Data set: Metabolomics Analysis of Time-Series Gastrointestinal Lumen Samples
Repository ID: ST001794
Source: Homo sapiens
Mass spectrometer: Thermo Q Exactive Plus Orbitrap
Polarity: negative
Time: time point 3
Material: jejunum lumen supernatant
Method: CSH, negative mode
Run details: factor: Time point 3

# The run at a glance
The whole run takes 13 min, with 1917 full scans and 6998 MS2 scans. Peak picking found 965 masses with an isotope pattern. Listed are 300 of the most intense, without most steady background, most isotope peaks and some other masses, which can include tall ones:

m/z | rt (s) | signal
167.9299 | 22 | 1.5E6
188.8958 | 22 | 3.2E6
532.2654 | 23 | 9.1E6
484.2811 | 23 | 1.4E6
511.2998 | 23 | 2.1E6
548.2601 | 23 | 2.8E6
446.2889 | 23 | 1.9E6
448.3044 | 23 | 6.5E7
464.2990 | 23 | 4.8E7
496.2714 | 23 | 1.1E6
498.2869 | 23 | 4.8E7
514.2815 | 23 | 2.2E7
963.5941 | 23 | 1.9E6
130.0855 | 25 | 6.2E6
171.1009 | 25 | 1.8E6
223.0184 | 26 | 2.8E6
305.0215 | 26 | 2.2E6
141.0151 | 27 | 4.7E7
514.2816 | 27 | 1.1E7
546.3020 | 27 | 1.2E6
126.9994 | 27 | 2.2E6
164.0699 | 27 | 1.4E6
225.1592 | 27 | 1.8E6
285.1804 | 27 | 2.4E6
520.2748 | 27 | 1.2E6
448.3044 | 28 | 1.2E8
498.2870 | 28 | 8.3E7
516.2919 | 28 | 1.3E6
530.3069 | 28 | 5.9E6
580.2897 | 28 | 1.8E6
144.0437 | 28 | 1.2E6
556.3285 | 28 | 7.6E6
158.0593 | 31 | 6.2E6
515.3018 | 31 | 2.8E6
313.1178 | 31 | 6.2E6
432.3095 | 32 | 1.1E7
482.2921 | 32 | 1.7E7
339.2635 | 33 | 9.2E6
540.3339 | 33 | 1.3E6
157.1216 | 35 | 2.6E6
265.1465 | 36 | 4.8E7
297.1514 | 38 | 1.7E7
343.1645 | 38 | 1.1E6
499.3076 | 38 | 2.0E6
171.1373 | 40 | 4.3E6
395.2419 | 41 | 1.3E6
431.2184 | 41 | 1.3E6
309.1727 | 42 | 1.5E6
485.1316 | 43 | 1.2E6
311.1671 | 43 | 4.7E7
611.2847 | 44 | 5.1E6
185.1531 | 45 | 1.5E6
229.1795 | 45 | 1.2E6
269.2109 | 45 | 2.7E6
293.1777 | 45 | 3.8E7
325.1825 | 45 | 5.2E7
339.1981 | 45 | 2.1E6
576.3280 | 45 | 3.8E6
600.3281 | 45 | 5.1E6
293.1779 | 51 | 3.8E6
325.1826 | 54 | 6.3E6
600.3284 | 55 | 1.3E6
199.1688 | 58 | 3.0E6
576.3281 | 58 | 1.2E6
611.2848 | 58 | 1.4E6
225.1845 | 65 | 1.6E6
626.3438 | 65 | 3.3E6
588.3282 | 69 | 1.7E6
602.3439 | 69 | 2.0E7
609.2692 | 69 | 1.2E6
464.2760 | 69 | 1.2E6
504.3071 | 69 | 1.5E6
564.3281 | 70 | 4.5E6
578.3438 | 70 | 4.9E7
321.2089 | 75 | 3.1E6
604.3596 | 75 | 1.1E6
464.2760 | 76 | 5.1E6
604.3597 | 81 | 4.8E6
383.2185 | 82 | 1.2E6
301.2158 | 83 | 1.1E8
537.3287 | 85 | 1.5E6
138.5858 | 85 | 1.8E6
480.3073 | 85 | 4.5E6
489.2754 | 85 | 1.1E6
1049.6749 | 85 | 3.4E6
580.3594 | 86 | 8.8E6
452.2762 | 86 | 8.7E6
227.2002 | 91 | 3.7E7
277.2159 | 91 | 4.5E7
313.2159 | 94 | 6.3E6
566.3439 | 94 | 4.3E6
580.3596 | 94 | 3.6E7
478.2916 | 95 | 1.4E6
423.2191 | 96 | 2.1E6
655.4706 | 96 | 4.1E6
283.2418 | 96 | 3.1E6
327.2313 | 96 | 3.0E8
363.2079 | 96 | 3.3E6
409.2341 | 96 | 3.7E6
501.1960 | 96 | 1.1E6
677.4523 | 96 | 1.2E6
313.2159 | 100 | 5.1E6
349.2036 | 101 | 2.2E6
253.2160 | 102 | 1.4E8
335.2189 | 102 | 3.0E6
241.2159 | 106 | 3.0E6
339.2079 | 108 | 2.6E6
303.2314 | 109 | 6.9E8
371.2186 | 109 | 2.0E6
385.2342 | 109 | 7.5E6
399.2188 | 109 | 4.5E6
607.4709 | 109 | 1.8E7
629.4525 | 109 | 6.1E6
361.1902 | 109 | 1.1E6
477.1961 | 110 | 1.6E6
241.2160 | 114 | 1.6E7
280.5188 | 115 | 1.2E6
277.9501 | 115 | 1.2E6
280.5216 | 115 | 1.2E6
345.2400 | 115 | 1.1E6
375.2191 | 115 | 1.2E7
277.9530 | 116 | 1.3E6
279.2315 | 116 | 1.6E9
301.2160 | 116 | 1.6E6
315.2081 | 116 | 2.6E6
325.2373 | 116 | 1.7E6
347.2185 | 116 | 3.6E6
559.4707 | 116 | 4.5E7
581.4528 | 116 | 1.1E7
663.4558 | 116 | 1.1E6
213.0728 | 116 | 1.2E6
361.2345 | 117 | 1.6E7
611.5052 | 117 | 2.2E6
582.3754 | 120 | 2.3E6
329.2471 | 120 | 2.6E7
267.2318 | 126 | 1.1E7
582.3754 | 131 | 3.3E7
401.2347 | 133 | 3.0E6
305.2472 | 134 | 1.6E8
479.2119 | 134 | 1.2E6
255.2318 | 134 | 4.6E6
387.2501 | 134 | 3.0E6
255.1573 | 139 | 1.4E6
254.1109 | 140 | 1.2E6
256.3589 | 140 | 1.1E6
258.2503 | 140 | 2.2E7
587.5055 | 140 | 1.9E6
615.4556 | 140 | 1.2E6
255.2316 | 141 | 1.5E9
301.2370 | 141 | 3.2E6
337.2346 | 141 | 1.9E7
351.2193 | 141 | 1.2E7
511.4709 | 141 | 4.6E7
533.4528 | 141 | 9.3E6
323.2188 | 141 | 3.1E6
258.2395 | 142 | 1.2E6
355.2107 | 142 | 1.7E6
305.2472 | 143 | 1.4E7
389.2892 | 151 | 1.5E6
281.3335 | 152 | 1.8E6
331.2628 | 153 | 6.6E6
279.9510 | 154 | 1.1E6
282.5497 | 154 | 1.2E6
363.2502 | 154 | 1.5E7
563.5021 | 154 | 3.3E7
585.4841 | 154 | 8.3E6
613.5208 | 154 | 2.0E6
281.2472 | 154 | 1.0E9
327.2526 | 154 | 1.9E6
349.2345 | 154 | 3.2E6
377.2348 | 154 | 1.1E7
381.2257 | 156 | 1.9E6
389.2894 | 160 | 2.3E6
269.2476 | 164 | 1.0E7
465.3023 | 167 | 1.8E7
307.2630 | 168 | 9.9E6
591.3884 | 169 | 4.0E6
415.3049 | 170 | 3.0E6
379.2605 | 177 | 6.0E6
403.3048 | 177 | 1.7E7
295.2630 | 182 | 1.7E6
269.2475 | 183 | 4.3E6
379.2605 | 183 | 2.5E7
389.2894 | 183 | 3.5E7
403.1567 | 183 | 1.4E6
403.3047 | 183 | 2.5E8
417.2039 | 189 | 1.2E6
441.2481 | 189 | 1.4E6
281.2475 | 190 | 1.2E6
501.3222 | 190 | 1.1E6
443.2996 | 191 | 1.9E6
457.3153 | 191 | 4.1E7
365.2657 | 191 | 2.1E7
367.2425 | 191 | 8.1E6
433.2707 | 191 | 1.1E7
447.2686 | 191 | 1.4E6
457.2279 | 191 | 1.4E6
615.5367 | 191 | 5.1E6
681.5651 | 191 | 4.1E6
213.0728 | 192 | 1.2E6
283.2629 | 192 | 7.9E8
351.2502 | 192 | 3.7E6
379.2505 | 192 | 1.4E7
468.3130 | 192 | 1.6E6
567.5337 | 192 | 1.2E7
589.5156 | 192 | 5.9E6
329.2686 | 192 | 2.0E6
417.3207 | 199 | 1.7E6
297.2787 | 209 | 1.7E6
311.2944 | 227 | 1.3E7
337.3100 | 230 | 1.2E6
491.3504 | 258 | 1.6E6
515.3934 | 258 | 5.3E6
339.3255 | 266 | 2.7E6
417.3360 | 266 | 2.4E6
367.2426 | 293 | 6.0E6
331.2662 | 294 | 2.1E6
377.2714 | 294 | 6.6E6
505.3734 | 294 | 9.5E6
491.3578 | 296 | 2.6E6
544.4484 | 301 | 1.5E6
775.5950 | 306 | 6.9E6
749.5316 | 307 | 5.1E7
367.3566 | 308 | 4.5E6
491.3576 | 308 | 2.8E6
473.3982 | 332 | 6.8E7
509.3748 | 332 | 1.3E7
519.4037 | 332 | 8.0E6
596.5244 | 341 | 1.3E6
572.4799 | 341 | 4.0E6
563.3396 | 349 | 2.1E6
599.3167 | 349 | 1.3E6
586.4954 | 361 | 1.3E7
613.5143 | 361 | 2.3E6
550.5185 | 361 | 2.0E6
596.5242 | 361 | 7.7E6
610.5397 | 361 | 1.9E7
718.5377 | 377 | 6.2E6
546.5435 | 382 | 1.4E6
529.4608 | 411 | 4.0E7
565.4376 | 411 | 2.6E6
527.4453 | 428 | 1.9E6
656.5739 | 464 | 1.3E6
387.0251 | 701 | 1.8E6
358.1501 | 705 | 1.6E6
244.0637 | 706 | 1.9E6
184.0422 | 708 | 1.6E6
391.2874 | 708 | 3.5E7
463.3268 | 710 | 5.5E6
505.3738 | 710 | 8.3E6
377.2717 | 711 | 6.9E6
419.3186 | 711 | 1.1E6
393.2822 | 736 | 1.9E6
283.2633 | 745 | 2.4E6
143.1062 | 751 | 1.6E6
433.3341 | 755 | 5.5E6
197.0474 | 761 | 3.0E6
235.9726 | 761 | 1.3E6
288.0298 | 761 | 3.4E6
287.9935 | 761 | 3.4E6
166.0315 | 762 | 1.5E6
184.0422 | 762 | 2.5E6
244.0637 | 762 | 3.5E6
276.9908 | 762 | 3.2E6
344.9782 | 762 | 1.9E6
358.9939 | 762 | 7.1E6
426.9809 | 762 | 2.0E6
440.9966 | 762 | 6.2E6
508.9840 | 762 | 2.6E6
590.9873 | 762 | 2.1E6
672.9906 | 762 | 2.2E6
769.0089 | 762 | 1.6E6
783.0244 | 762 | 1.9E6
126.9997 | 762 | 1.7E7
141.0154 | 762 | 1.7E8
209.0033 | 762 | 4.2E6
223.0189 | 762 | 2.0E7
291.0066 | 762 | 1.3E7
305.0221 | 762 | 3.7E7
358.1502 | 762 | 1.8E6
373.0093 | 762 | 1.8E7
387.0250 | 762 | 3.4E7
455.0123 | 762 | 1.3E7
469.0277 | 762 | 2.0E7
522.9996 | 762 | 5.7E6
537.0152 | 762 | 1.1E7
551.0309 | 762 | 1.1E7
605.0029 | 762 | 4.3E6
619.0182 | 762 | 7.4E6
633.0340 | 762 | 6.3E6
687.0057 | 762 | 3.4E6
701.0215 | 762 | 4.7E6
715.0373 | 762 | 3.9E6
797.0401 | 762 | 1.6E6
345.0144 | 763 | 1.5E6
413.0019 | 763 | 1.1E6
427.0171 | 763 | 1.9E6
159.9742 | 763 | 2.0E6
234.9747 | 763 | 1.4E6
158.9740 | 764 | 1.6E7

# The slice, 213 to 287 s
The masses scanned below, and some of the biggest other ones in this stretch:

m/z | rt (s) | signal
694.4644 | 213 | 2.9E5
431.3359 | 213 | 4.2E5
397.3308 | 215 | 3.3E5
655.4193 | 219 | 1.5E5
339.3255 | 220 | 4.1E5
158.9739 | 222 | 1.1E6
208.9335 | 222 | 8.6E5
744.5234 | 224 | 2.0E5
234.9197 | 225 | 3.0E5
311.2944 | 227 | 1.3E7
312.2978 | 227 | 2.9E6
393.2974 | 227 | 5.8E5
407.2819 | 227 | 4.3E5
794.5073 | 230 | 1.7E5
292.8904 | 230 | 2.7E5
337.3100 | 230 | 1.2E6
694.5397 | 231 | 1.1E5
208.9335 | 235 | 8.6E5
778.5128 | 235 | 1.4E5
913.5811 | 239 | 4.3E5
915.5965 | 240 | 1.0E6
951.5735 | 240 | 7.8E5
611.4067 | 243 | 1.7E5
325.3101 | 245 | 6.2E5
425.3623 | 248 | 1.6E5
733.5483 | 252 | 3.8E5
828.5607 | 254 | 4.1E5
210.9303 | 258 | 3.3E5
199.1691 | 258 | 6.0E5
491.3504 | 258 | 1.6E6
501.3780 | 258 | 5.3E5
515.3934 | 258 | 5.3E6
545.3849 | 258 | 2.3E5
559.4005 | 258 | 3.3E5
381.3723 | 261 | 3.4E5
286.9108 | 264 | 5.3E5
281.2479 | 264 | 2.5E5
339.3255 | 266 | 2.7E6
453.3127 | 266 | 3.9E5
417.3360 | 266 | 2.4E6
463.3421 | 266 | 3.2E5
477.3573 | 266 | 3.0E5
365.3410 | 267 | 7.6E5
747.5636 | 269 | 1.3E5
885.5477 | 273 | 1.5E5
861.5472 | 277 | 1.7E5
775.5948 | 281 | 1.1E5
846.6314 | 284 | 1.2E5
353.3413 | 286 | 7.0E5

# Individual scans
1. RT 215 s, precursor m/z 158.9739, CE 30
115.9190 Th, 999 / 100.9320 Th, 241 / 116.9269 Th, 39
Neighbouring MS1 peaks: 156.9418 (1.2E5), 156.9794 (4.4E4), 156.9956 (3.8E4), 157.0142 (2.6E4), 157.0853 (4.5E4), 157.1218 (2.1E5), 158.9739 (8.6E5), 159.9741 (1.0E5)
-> Likely inorganic or metal-containing ion. (p = 0.80)

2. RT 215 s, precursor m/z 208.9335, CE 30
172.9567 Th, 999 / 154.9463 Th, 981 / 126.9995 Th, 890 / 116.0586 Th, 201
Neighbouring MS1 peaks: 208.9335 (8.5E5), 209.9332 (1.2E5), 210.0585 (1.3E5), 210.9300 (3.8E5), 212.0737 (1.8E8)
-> Ion formula probably C7H4Cl3O-. This scan alone may not settle the call.

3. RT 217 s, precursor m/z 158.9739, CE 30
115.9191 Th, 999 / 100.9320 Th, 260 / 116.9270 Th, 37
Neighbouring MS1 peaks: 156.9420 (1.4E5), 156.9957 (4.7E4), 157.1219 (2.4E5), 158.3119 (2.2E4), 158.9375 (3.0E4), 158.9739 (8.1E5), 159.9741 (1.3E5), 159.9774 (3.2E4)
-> Likely inorganic or metal-containing ion. (p = 0.80)

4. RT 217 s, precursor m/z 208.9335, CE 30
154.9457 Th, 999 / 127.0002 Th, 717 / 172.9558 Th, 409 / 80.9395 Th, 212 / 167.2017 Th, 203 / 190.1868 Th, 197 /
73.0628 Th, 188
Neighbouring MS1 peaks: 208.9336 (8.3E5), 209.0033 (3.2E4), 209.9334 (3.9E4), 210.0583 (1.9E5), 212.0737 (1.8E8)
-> Ion formula probably C7H4Cl3O-. This scan alone may not settle the call.

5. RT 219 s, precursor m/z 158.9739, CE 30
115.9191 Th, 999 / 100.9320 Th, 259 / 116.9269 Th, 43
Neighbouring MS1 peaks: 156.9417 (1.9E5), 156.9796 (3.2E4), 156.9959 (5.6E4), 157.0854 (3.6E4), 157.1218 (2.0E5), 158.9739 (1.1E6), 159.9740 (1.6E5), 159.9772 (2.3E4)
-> Likely inorganic or metal-containing ion. (p = 0.80)

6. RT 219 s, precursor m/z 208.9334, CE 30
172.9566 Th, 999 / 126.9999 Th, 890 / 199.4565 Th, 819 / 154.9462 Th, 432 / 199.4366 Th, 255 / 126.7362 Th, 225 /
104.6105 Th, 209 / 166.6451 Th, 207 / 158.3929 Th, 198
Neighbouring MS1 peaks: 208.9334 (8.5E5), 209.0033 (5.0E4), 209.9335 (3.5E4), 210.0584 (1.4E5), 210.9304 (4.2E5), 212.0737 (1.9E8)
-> Ion formula probably C7H4Cl3O-. This scan alone may not settle the call. Some main peaks are unassigned, so the spectrum may be mixed.

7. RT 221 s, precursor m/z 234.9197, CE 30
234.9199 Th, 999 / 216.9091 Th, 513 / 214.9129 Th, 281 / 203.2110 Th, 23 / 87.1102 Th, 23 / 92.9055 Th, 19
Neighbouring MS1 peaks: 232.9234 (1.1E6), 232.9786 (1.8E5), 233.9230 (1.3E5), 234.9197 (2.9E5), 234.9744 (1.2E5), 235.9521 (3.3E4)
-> Likely inorganic or metal-containing ion. This scan alone may not settle the call. (p = 0.78)

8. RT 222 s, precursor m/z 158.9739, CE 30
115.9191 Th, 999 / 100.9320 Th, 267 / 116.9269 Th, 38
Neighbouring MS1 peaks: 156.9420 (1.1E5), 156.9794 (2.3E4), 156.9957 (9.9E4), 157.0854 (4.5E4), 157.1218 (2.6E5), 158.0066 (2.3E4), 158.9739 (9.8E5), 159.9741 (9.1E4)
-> Likely inorganic or metal-containing ion. (p = 0.80)

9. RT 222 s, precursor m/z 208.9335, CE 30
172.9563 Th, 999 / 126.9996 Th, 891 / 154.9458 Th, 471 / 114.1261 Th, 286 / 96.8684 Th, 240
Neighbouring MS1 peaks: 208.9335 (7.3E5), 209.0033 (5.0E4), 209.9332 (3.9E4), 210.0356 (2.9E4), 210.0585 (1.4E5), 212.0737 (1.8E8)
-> C7H4Cl3O-; most likely C7H5Cl3O as [M-H]-. No structure assigned. This scan alone may not settle the call. (p = 0.75).
Peak formulas, by exact mass: 172.9563: C7H3Cl2O- loss of HCl

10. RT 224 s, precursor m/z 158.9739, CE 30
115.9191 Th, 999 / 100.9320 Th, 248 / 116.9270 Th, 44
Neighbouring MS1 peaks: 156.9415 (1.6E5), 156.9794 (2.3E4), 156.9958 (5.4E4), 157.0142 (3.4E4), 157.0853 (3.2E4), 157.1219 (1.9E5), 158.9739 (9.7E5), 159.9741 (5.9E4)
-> Likely inorganic or metal-containing ion. (p = 0.80)

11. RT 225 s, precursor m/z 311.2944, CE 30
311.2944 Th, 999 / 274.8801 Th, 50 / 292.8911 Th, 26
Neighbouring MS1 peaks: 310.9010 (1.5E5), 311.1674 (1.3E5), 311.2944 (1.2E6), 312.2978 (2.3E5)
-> Ion formula probably C20H39O2-.

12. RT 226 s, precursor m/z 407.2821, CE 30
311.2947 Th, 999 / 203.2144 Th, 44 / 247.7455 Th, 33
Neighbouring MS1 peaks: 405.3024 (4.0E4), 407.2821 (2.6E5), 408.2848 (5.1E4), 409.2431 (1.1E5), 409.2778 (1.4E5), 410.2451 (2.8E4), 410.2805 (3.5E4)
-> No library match. Tentative formulas, best first: C21H43O5S-, score 0.16.

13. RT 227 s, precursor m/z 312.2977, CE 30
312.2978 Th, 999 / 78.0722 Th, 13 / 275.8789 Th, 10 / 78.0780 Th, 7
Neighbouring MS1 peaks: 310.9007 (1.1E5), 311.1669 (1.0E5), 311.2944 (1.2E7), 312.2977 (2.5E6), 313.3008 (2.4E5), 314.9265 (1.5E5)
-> Ion formula probably C20H39O2-. The selected precursor is its M+1 isotope peak.

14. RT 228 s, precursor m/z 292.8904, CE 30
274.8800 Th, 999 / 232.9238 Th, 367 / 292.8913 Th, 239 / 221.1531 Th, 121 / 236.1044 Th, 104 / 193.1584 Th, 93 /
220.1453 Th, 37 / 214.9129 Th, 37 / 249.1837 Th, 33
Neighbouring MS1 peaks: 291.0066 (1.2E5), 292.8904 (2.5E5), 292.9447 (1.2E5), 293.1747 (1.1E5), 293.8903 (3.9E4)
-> Likely inorganic or metal-containing ion. (p = 0.80)

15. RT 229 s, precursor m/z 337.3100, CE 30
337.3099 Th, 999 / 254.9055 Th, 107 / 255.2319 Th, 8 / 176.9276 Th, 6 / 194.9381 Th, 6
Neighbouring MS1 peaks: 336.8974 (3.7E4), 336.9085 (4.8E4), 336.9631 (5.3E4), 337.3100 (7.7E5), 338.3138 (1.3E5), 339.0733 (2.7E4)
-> Ion formula probably C22H41O2-.

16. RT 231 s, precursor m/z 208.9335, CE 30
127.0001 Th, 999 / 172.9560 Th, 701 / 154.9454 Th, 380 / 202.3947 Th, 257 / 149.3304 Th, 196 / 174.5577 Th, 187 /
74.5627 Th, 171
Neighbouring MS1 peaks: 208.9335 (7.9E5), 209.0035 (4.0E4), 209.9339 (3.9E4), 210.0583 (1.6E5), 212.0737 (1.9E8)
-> Ion formula probably C7H4Cl3O-. This scan alone may not settle the call. Some main peaks are unassigned, so the spectrum may be mixed.

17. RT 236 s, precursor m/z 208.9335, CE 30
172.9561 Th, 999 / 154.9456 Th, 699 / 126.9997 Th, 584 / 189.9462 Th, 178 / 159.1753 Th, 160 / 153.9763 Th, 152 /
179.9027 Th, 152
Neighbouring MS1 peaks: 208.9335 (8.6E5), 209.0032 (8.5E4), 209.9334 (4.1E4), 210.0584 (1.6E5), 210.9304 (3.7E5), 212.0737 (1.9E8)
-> C7H4Cl3O-; most likely C7H5Cl3O as [M-H]-. No structure assigned. This scan alone may not settle the call. (p = 0.77).
Peak formulas, by exact mass: 172.9561: C7H3Cl2O- loss of HCl

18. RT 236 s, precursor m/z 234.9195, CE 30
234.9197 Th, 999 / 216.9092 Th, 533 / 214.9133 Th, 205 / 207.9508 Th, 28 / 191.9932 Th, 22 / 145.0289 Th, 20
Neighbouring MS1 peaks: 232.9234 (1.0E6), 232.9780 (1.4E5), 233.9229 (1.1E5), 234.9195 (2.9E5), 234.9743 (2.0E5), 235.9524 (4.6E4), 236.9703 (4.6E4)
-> Likely inorganic or metal-containing ion. This scan alone may not settle the call. (p = 0.78)

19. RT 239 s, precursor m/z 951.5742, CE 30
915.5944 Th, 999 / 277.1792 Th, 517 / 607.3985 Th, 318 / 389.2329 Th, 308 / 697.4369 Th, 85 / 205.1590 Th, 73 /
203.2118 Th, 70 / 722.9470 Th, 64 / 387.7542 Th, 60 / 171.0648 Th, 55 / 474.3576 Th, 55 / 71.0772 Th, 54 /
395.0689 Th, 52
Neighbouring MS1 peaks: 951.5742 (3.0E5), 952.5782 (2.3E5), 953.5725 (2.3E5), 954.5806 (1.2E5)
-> C56H84ClO10-; most likely C56H84O10 as [M+Cl]-. No structure assigned. (p = 0.80).
Candidates for C56H84O10 [M+Cl]-, with the chance of each: CC(C)(C)c1cc(CCC(=O)OCC(CO)(COC(=O)CCc2cc(C(C)(C)C)c(O)c(C(C)(C)C)c2)COC(=O)CCc2cc(C(C)(C)C)c(O)c(C(C)(C)C)c2)cc(C(C)(C)C)c1O, p=0.50 | something else, p=0.50
Peak formulas, by exact mass: 915.5944: C56H83O10- loss of HCl | 697.4369: C46H62ClO3- | 607.3985: C38H55O6- | 389.2329: C23H33O5- | 277.1792: C17H25O3- | 205.1590: C14H21O- | 171.0648: C8H11O4-

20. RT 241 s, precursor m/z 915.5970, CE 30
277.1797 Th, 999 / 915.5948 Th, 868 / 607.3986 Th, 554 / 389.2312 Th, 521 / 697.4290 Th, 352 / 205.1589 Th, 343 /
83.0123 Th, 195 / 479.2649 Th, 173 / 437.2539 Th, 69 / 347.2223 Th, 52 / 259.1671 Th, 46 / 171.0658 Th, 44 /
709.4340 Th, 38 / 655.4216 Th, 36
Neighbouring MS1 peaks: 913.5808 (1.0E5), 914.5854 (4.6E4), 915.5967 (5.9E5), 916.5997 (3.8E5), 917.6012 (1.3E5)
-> Elutes with scan 19, and together they fit one molecule, C56H84O10, as [M+Cl]- there and [M-H]- here. [M-H]- of C56H84O10; best candidate, uncertain: CC(C)(C)c1cc(CCC(=O)OCC(CO)(COC(=O)CCc2cc(C(C)(C)C)c(O)c(C(C)(C)C)c2)COC(=O)CCc2cc(C(C)(C)C)c(O)c(C(C)(C)C)c2)cc(C(C)(C)C)c1O. (p = 0.62). Class: Benzene and substituted derivatives.
Candidates for C56H84O10 [M-H]-, with the chance of each: CC(C)(C)c1cc(CCC(=O)OCC(CO)(COC(=O)CCc2cc(C(C)(C)C)c(O)c(C(C)(C)C)c2)COC(=O)CCc2cc(C(C)(C)C)c(O)c(C(C)(C)C)c2)cc(C(C)(C)C)c1O, p=0.62 | something else, p=0.38
Peak formulas, by exact mass: 915.5948: precursor | 697.4290: C41H61O9- | 607.3986: C38H55O6- | 437.2539: C24H37O7- | 389.2312: C23H33O5- | 347.2223: C21H31O4- | 277.1797: C17H25O3- | 205.1589: C14H21O- | 171.0658: C8H11O4-

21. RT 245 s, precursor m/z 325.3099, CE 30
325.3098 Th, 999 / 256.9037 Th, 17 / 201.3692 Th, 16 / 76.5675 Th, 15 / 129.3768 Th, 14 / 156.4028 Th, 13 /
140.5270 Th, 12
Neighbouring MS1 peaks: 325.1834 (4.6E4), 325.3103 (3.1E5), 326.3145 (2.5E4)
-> Ion formula probably C21H41O2-. This scan alone may not settle the call.

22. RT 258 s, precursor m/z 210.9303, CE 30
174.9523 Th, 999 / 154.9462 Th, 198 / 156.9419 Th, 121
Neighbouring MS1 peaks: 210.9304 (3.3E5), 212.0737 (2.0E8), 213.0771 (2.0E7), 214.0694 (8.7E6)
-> Likely inorganic or metal-containing ion. (p = 0.80)

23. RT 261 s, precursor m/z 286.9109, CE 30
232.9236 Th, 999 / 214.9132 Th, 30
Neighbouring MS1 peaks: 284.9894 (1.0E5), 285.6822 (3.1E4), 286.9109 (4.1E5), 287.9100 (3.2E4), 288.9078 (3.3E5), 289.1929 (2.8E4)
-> Likely inorganic or metal-containing ion. This scan alone may not settle the call. (p = 0.78)

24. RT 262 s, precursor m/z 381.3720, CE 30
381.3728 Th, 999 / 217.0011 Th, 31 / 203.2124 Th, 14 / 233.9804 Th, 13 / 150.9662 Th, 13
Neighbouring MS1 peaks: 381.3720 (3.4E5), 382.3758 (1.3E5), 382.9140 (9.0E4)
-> Ion formula probably C25H49O2-.

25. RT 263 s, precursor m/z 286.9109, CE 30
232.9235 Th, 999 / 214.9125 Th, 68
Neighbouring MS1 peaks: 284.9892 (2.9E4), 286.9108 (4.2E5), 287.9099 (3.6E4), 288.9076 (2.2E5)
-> Likely inorganic or metal-containing ion. This scan alone may not settle the call. (p = 0.78)

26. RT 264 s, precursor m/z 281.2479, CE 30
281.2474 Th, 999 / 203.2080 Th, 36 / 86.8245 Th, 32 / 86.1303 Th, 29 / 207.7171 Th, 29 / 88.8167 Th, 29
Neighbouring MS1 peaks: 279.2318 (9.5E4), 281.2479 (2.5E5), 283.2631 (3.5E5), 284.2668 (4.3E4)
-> Ion formula probably C18H33O2-. This scan alone may not settle the call.

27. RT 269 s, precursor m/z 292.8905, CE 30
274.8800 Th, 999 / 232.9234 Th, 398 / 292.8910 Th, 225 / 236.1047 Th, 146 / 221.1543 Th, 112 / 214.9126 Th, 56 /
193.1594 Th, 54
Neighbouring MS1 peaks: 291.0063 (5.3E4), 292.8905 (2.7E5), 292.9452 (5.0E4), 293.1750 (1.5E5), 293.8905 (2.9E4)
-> Likely inorganic or metal-containing ion. (p = 0.80)

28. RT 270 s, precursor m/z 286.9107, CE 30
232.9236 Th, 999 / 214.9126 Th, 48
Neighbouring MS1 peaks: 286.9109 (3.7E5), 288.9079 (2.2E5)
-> Likely metal adduct ion. (p = 0.62)

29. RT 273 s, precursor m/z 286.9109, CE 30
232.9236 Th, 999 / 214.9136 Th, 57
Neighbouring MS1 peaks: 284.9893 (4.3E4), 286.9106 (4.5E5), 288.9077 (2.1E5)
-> Likely inorganic or metal-containing ion. This scan alone may not settle the call. (p = 0.78)

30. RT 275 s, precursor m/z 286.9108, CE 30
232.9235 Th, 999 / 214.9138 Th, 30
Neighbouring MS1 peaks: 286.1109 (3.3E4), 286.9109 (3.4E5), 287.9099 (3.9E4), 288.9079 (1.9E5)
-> Likely metal adduct ion. (p = 0.62)

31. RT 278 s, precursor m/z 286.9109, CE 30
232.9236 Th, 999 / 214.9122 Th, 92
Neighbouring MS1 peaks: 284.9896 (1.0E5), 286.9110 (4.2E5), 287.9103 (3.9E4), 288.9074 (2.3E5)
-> Likely metal adduct ion. (p = 0.62)

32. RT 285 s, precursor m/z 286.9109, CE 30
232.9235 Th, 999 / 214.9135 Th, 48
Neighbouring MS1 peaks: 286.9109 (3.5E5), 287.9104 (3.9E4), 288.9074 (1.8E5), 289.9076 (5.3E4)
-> Likely inorganic or metal-containing ion. This scan alone may not settle the call. (p = 0.78)

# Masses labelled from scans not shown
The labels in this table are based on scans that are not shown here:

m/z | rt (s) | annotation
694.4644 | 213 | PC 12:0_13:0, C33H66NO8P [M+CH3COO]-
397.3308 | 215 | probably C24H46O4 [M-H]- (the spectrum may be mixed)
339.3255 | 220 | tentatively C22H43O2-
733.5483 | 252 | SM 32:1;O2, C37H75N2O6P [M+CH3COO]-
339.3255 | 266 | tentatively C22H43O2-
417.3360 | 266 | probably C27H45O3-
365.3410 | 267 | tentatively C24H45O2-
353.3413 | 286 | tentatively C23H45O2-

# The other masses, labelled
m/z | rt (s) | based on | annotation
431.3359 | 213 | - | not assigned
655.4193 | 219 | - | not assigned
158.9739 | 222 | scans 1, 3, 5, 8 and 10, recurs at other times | probably an inorganic or metal-containing ion (perhaps background, or a peak's tail)
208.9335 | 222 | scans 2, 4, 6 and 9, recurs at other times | probably C7H5Cl3O [M-H]- (perhaps background, or a peak's tail)
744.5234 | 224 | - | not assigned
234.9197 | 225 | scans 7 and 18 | probably an inorganic or metal-containing ion
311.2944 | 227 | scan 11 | tentatively C20H39O2-
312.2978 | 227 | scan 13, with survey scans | probably an isotope peak of 311.2944
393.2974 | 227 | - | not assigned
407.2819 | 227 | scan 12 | not assigned
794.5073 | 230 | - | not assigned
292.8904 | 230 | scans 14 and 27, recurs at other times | probably an inorganic or metal-containing ion (perhaps background, or a peak's tail)
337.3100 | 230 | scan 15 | tentatively C22H41O2-
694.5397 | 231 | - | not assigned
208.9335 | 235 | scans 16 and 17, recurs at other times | probably C7H5Cl3O [M-H]- (perhaps background, or a peak's tail)
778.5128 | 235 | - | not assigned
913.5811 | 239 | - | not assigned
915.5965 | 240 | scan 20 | tentatively CC(C)(C)c1cc(CCC(=O)OCC(CO)(COC(=O)CCc2cc(C(C)(C)C)c(O)c(C(C)(C)C)c2)COC(=O)CCc2cc(C(C)(C)C)c(O)c(C(C)(C)C)c2)cc(C(C)(C)C)c1O, C56H84O10 [M-H]-, usually a lab contaminant
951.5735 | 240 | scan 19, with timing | probably [M+Cl]- of the molecule that gives 915.5965 (C56H84O10), usually a lab contaminant
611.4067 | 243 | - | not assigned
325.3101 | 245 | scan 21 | tentatively C21H41O2-
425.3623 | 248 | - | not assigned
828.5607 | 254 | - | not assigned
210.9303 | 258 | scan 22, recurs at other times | probably an inorganic or metal-containing ion (perhaps background, or a peak's tail)
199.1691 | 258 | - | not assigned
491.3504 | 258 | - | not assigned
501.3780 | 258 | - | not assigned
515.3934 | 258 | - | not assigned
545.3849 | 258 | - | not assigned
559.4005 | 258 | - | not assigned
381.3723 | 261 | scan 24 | tentatively C25H49O2-
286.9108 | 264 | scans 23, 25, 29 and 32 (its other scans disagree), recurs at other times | probably an inorganic or metal-containing ion (perhaps background, or a peak's tail)
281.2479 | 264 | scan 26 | tentatively C18H33O2-
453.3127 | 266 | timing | probably [M+Cl]- of the molecule that gives 417.3360 (C27H46O3)
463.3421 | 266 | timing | probably [M+HCOO]- of the molecule that gives 417.3360 (C27H46O3)
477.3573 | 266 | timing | probably [M+CH3COO]- of the molecule that gives 417.3360 (C27H46O3)
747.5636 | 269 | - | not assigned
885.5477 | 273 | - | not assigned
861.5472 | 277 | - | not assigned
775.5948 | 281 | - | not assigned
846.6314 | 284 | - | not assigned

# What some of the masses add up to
- At 240 s, 2 masses probably come from one molecule, tentatively CC(C)(C)c1cc(CCC(=O)OCC(CO)(COC(=O)CCc2cc(C(C)(C)C)c(O)c(C(C)(C)C)c2)COC(=O)CCc2cc(C(C)(C)C)c(O)c(C(C)(C)C)c2)cc(C(C)(C)C)c1O (C56H84O10), usually a lab contaminant: 915.5965 [M-H]- and 951.5735 [M+Cl]-.
- At 266 s, 4 masses probably come from one molecule, C27H46O3: 417.3360 [M-H]-, 463.3421 [M+HCOO]-, 477.3573 [M+CH3COO]- and 453.3127 [M+Cl]-.